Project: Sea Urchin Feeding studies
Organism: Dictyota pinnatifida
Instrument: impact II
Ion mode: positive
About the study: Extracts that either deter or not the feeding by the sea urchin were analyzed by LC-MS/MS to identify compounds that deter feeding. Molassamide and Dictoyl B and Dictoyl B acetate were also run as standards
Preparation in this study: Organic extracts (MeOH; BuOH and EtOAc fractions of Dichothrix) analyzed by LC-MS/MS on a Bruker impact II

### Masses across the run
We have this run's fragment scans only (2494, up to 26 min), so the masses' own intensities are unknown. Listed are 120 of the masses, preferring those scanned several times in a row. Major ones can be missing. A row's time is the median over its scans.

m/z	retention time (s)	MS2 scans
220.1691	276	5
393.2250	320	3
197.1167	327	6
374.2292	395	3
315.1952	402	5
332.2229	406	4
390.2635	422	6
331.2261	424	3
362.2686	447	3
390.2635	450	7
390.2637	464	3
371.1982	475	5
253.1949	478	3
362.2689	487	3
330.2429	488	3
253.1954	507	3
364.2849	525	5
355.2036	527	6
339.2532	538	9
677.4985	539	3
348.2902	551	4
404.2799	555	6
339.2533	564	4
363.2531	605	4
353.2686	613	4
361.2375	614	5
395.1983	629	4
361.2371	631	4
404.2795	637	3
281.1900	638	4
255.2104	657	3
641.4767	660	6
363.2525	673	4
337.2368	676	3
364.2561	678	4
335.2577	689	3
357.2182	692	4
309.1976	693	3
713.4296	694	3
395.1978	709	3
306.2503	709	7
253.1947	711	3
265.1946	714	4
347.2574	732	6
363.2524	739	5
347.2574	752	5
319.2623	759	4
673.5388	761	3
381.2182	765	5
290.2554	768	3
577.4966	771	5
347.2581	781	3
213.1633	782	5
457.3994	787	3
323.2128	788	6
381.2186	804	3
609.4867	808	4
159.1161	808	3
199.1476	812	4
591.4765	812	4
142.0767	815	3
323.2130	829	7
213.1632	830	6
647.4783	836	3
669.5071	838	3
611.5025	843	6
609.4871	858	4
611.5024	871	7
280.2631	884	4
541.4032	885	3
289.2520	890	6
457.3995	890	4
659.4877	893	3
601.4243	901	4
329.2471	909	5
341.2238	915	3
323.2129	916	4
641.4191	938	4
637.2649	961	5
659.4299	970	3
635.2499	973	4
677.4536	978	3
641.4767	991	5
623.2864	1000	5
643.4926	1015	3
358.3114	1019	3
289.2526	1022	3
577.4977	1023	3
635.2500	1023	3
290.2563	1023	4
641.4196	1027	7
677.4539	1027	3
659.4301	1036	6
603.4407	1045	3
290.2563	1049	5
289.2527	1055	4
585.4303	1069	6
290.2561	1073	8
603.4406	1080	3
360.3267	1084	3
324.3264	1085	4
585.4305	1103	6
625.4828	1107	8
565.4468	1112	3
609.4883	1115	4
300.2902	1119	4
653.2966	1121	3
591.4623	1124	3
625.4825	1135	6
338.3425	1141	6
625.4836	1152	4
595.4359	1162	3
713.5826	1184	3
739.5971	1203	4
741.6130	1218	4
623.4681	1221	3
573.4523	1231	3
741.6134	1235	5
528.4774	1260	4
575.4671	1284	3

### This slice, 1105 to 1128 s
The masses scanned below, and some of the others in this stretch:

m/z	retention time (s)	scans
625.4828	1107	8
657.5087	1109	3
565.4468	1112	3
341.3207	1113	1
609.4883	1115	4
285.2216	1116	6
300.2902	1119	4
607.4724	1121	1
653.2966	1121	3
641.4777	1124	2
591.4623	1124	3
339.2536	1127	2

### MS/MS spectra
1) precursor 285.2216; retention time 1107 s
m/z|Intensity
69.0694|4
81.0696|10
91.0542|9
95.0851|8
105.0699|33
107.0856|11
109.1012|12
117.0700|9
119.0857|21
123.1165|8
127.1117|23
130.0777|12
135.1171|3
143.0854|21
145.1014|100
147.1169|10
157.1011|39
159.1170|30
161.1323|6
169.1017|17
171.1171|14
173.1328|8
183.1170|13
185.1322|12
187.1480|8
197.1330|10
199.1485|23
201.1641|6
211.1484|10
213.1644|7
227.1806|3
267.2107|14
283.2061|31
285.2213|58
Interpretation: Composition C20H29O+; not identified further. Estimated probability 1.00.
Assigned peaks:
m/z 81.0696 C6H9+
m/z 91.0542 C7H7+
m/z 95.0851 C7H11+
m/z 105.0699 C8H9+
m/z 107.0856 C8H11+
m/z 109.1012 C8H13+
m/z 117.0700 C9H9+
m/z 119.0857 C9H11+
m/z 123.1165 C9H15+
m/z 130.0777 C10H10+•
m/z 161.1323 C12H17+
m/z 201.1641 C15H21+ (loss of C5H8O)
m/z 267.2107 C20H27+ (loss of H2O)
m/z 285.2213 C20H29O+ precursor

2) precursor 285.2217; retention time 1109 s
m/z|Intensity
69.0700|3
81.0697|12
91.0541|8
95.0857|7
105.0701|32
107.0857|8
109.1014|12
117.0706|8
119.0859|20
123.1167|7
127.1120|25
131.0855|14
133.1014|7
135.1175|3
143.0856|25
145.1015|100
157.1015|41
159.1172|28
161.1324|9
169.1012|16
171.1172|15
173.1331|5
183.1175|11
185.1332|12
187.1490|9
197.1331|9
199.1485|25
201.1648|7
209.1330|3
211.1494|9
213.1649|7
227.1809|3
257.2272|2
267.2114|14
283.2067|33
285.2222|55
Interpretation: Composition C20H29O+; not identified further. Estimated probability 1.00.
Assigned peaks:
m/z 81.0697 C6H9+
m/z 91.0541 C7H7+
m/z 95.0857 C7H11+
m/z 105.0701 C8H9+
m/z 107.0857 C8H11+
m/z 109.1014 C8H13+
m/z 117.0706 C9H9+
m/z 119.0859 C9H11+
m/z 123.1167 C9H15+
m/z 161.1324 C12H17+
m/z 285.2222 C20H29O+ precursor

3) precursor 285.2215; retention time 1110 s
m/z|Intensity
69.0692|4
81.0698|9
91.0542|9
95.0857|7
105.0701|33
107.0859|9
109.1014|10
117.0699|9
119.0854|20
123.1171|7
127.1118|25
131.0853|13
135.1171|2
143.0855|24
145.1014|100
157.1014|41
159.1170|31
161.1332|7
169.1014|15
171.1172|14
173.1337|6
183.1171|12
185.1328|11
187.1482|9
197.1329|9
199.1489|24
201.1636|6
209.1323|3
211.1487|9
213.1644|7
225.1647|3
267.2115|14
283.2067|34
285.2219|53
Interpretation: Composition C20H29O+; not identified further. Estimated probability 1.00.
Assigned peaks:
m/z 81.0698 C6H9+
m/z 91.0542 C7H7+
m/z 95.0857 C7H11+
m/z 105.0701 C8H9+
m/z 107.0859 C8H11+
m/z 109.1014 C8H13+
m/z 117.0699 C9H9+
m/z 119.0854 C9H11+
m/z 123.1171 C9H15+
m/z 201.1636 C15H21+ (loss of C5H8O)
m/z 285.2219 C20H29O+ precursor

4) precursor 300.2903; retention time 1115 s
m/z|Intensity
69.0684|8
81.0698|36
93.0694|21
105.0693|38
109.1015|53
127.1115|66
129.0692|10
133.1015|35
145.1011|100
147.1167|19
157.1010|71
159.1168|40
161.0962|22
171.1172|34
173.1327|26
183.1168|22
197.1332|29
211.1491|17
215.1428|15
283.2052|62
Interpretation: Best ion formula, uncertain: C18H38NO2+. This scan alone may not settle the call.

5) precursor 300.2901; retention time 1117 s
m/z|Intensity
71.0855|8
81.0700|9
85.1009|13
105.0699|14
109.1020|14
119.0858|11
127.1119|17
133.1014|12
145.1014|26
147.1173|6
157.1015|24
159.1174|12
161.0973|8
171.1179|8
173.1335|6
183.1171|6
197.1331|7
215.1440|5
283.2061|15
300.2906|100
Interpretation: Composition C18H38NO2+; not identified further. This scan alone may not settle the call.

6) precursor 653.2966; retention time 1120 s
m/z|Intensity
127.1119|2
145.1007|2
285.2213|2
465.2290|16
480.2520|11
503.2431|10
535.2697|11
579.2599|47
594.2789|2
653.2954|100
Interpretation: C37H41N4O7+; most likely C37H40N4O7 as [M+H]+. No structure assigned. Estimated probability 0.93. Likely class: Tetrapyrroles and derivatives.
Ranked candidates for C37H40N4O7 [M+H]+:
C=Cc1c(C)c2cc3nc(c4c5nc(cc6[nH]c(cc1[nH]2)c(C)c6CC)C(C)=C5C(=O)OC4(OC)C(=O)OC)C(CCC(=O)OC)C3C (30%)
C=Cc1c2[nH]c(c1C)C=C1N=C(C(=C(O)C(=O)OC)C3=NC(=CC4=NC(=C2)C(C)=C4CC)C(C)=C3C(=O)OC)C(CCC(=O)OC)C1C (24%)
CCC1=C(C=O)c2cc3[nH]c(cc4nc(c5c6[nH]c(cc1n2)c(C)c6C(=O)C5(OC)C(=O)OC)C(CCC(=O)OC)C4C)c(C)c3CC (in silico) (3%)
not listed (43%)
Assigned peaks:
m/z 285.2213 C20H29O+
m/z 480.2520 C32H34NO3+
m/z 579.2599 C34H35N4O5+ (loss of C3H6O2)
m/z 653.2954 C37H41N4O7+ precursor

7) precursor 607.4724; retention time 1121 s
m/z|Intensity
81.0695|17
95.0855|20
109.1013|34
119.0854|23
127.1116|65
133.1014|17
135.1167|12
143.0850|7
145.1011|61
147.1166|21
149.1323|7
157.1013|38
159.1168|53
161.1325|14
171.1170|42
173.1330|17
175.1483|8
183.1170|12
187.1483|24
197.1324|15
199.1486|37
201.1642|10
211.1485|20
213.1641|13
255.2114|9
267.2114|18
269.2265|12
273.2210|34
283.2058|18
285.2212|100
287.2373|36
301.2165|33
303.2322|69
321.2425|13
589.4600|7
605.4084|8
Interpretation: Best ion formula, uncertain: C40H63O4+. Estimated probability 0.81.
Assigned peaks:
m/z 81.0695 C6H9+
m/z 95.0855 C7H11+
m/z 109.1013 C8H13+
m/z 119.0854 C9H11+
m/z 135.1167 C10H15+
m/z 149.1323 C11H17+
m/z 161.1325 C12H17+
m/z 175.1483 C13H19+
m/z 201.1642 C15H21+
m/z 213.1641 C16H21+
m/z 269.2265 C20H29+
m/z 273.2210 C19H29O+
m/z 283.2058 C20H27O+
m/z 285.2212 C20H29O+
m/z 287.2373 C20H31O+
m/z 301.2165 C20H29O2+
m/z 303.2322 C20H31O2+
m/z 321.2425 C20H33O3+
m/z 589.4600 C40H61O3+ (loss of H2O)

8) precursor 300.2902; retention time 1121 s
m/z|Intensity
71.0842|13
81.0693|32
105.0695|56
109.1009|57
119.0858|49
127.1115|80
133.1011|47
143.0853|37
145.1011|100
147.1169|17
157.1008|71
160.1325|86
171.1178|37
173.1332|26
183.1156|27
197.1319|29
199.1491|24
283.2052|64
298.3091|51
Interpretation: Best ion formula, uncertain: C18H38NO2+. This scan alone may not settle the call.

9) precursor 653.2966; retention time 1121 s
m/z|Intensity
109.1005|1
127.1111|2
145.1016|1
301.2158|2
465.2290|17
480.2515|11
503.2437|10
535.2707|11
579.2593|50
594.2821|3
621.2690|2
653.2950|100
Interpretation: C37H41N4O7+; most likely C37H40N4O7 as [M+H]+. No structure assigned. Estimated probability 0.94. Likely class: Tetrapyrroles and derivatives.
Ranked candidates for C37H40N4O7 [M+H]+:
C=Cc1c(C)c2cc3nc(c4c5nc(cc6[nH]c(cc1[nH]2)c(C)c6CC)C(C)=C5C(=O)OC4(OC)C(=O)OC)C(CCC(=O)OC)C3C (30%)
C=Cc1c2[nH]c(c1C)C=C1N=C(C(=C(O)C(=O)OC)C3=NC(=CC4=NC(=C2)C(C)=C4CC)C(C)=C3C(=O)OC)C(CCC(=O)OC)C1C (24%)
CCC1=C(C=O)c2cc3[nH]c(cc4nc(c5c6[nH]c(cc1n2)c(C)c6C(=O)C5(OC)C(=O)OC)C(CCC(=O)OC)C4C)c(C)c3CC (in silico) (3%)
not listed (43%)
Assigned peaks:
m/z 480.2515 C32H34NO3+
m/z 579.2593 C34H35N4O5+ (loss of C3H6O2)
m/z 621.2690 C36H37N4O6+ (loss of CH4O)
m/z 653.2950 C37H41N4O7+ precursor

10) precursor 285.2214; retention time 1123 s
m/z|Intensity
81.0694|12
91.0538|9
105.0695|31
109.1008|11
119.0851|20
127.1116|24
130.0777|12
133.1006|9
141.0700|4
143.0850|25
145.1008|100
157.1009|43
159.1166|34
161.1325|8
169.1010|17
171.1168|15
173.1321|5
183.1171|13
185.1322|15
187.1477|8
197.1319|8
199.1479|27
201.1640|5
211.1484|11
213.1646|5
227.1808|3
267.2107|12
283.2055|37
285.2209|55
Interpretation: Composition C20H29O+; not identified further. Estimated probability 1.00.
Assigned peaks:
m/z 81.0694 C6H9+
m/z 91.0538 C7H7+
m/z 105.0695 C8H9+
m/z 109.1008 C8H13+
m/z 119.0851 C9H11+
m/z 130.0777 C10H10+•
m/z 161.1325 C12H17+
m/z 201.1640 C15H21+ (loss of C5H8O)
m/z 267.2107 C20H27+ (loss of H2O)
m/z 285.2209 C20H29O+ precursor

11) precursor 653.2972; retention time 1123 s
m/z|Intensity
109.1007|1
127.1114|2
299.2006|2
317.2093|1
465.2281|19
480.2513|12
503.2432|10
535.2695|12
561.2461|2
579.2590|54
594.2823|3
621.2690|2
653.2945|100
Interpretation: C37H41N4O7+; most likely C37H40N4O7 as [M+H]+. No structure assigned. Estimated probability 0.94. Likely class: Tetrapyrroles and derivatives.
Ranked candidates for C37H40N4O7 [M+H]+:
C=Cc1c(C)c2cc3nc(c4c5nc(cc6[nH]c(cc1[nH]2)c(C)c6CC)C(C)=C5C(=O)OC4(OC)C(=O)OC)C(CCC(=O)OC)C3C (30%)
C=Cc1c2[nH]c(c1C)C=C1N=C(C(=C(O)C(=O)OC)C3=NC(=CC4=NC(=C2)C(C)=C4CC)C(C)=C3C(=O)OC)C(CCC(=O)OC)C1C (24%)
CCC1=C(C=O)c2cc3[nH]c(cc4nc(c5c6[nH]c(cc1n2)c(C)c6C(=O)C5(OC)C(=O)OC)C(CCC(=O)OC)C4C)c(C)c3CC (in silico) (3%)
not listed (43%)
Assigned peaks:
m/z 480.2513 C32H34NO3+
m/z 579.2590 C34H35N4O5+ (loss of C3H6O2)
m/z 653.2945 C37H41N4O7+ precursor

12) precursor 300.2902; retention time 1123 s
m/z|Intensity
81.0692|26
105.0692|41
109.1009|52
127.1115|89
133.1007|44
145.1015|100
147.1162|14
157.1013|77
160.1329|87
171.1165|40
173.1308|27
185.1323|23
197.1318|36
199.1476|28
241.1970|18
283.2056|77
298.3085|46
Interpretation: Best ion formula, uncertain: C18H38NO2+. This scan alone may not settle the call.

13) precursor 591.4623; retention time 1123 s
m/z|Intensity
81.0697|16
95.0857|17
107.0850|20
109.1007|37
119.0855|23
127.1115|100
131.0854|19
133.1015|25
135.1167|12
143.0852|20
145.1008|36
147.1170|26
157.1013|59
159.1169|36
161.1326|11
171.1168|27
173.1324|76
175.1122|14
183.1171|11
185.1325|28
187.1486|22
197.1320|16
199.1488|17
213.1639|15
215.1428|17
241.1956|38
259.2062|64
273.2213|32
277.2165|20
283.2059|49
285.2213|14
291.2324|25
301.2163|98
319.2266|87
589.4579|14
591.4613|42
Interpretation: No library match. Ranked ion formulas (unconfirmed): C36H63O6+, score 0.70. Top candidate: [M+H]+ of C36H62O6. If C36H63O6+: peaks explained: 319.2266 C20H31O3+, 301.2163 C20H29O2+, 291.2324 C19H31O2+, 285.2213 C20H29O+, 283.2059 C20H27O+, 277.2165 C18H29O2+, 273.2213 C19H29O+, 259.2062 C18H27O+, 241.1956 C18H25+, 215.1428 C15H19O+, 213.1639 C16H21+, 175.1122 C12H15O+, 161.1326 C12H17+, 135.1167 C10H15+, 119.0855 C9H11+, 109.1007 C8H13+, 107.0850 C8H11+, 95.0857 C7H11+, 81.0697 C6H9+.

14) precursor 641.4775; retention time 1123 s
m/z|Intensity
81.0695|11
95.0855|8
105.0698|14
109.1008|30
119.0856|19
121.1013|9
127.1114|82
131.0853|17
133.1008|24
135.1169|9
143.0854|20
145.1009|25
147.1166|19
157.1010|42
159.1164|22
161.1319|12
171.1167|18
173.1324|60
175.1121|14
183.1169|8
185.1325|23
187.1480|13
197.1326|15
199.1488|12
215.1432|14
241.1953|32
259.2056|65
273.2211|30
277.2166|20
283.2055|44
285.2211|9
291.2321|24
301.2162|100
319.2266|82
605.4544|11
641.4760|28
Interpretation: Best ion formula, uncertain: C40H65O6+. Estimated probability 0.63.
Assigned peaks:
m/z 81.0695 C6H9+
m/z 95.0855 C7H11+
m/z 105.0698 C8H9+
m/z 109.1008 C8H13+
m/z 119.0856 C9H11+
m/z 135.1169 C10H15+
m/z 161.1319 C12H17+
m/z 175.1121 C12H15O+
m/z 215.1432 C15H19O+
m/z 241.1953 C18H25+
m/z 259.2056 C18H27O+
m/z 273.2211 C19H29O+
m/z 277.2166 C18H29O2+
m/z 283.2055 C20H27O+
m/z 285.2211 C20H29O+
m/z 291.2321 C19H31O2+
m/z 301.2162 C20H29O2+
m/z 319.2266 C20H31O3+
m/z 605.4544 C40H61O4+ (loss of 2 H2O)
m/z 641.4760 C40H65O6+ precursor

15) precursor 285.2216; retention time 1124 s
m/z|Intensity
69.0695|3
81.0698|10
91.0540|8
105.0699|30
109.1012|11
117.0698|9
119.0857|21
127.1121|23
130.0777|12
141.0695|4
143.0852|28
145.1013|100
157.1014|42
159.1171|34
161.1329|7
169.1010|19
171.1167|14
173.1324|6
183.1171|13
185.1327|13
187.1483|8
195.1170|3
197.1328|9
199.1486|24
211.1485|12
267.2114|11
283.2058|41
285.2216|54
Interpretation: Composition C20H29O+; not identified further. Estimated probability 1.00.
Assigned peaks:
m/z 81.0698 C6H9+
m/z 91.0540 C7H7+
m/z 105.0699 C8H9+
m/z 109.1012 C8H13+
m/z 117.0698 C9H9+
m/z 119.0857 C9H11+
m/z 130.0777 C10H10+•
m/z 141.0695 C11H9+
m/z 161.1329 C12H17+
m/z 285.2216 C20H29O+ precursor

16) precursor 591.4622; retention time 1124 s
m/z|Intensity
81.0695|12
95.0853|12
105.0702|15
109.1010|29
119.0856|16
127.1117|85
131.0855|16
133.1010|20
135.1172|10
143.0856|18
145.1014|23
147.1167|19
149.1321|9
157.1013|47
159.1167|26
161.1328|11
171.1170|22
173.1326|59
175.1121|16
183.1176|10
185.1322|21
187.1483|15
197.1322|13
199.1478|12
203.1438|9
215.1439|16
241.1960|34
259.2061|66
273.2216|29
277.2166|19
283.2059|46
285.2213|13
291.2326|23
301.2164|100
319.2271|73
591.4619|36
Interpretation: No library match. Ranked ion formulas (unconfirmed): C36H63O6+, score 0.83. Top candidate: [M+H]+ of C36H62O6. If C36H63O6+: peaks explained: 319.2271 C20H31O3+, 301.2164 C20H29O2+, 285.2213 C20H29O+, 283.2059 C20H27O+, 277.2166 C18H29O2+, 273.2216 C19H29O+, 259.2061 C18H27O+, 175.1121 C12H15O+, 161.1328 C12H17+, 149.1321 C11H17+, 135.1172 C10H15+, 119.0856 C9H11+, 109.1010 C8H13+, 105.0702 C8H9+, 95.0853 C7H11+, 81.0695 C6H9+.

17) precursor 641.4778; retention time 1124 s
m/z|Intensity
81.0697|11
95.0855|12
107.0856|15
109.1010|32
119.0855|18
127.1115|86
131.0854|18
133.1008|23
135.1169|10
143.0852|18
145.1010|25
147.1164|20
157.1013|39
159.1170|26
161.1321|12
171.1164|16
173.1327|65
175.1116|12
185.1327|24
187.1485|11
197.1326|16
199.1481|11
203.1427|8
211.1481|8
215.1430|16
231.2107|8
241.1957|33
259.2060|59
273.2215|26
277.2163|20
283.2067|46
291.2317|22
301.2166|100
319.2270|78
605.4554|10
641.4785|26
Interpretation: Best ion formula, uncertain: C40H65O6+. Estimated probability 0.63.
Assigned peaks:
m/z 81.0697 C6H9+
m/z 95.0855 C7H11+
m/z 107.0856 C8H11+
m/z 109.1010 C8H13+
m/z 119.0855 C9H11+
m/z 135.1169 C10H15+
m/z 161.1321 C12H17+
m/z 175.1116 C12H15O+
m/z 203.1427 C14H19O+
m/z 215.1430 C15H19O+
m/z 231.2107 C17H27+
m/z 259.2060 C18H27O+
m/z 273.2215 C19H29O+
m/z 277.2163 C18H29O2+
m/z 291.2317 C19H31O2+
m/z 301.2166 C20H29O2+
m/z 319.2270 C20H31O3+
m/z 605.4554 C40H61O4+ (loss of 2 H2O)
m/z 641.4785 C40H65O6+ precursor

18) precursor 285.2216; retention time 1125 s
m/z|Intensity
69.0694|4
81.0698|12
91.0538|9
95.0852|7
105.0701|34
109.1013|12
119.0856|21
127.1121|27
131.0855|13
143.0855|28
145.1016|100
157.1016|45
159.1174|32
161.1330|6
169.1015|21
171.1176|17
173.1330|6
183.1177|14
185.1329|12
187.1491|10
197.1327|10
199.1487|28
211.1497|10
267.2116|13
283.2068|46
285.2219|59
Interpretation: Composition C20H29O+; not identified further. Estimated probability 1.00.
Assigned peaks:
m/z 81.0698 C6H9+
m/z 91.0538 C7H7+
m/z 95.0852 C7H11+
m/z 105.0701 C8H9+
m/z 109.1013 C8H13+
m/z 119.0856 C9H11+
m/z 161.1330 C12H17+
m/z 285.2219 C20H29O+ precursor

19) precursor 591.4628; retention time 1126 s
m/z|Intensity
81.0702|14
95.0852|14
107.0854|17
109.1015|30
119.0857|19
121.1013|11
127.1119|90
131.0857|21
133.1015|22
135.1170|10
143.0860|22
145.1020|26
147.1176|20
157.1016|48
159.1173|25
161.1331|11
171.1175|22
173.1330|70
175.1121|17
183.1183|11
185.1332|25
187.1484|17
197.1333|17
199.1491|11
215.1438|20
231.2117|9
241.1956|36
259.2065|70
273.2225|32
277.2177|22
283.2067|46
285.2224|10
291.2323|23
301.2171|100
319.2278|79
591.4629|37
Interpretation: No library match. No confident formula. Low-mass fragments fit 135.1170 C10H15+, 119.0857 C9H11+, 109.1015 C8H13+, 107.0854 C8H11+, 95.0852 C7H11+, 81.0702 C6H9+.

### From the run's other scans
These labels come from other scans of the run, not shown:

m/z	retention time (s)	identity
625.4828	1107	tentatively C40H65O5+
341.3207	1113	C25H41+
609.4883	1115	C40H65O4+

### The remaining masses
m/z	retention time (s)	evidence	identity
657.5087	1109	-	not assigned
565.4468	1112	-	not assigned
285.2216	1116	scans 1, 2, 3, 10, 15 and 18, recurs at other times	C20H29O+ (perhaps background, or a peak's tail)
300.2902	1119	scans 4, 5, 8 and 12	tentatively C18H38NO2+
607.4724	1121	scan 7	tentatively C40H63O4+
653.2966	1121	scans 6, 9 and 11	probably C37H40N4O7 [M+H]+
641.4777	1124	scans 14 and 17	tentatively C40H65O6+
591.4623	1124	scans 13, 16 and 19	not assigned
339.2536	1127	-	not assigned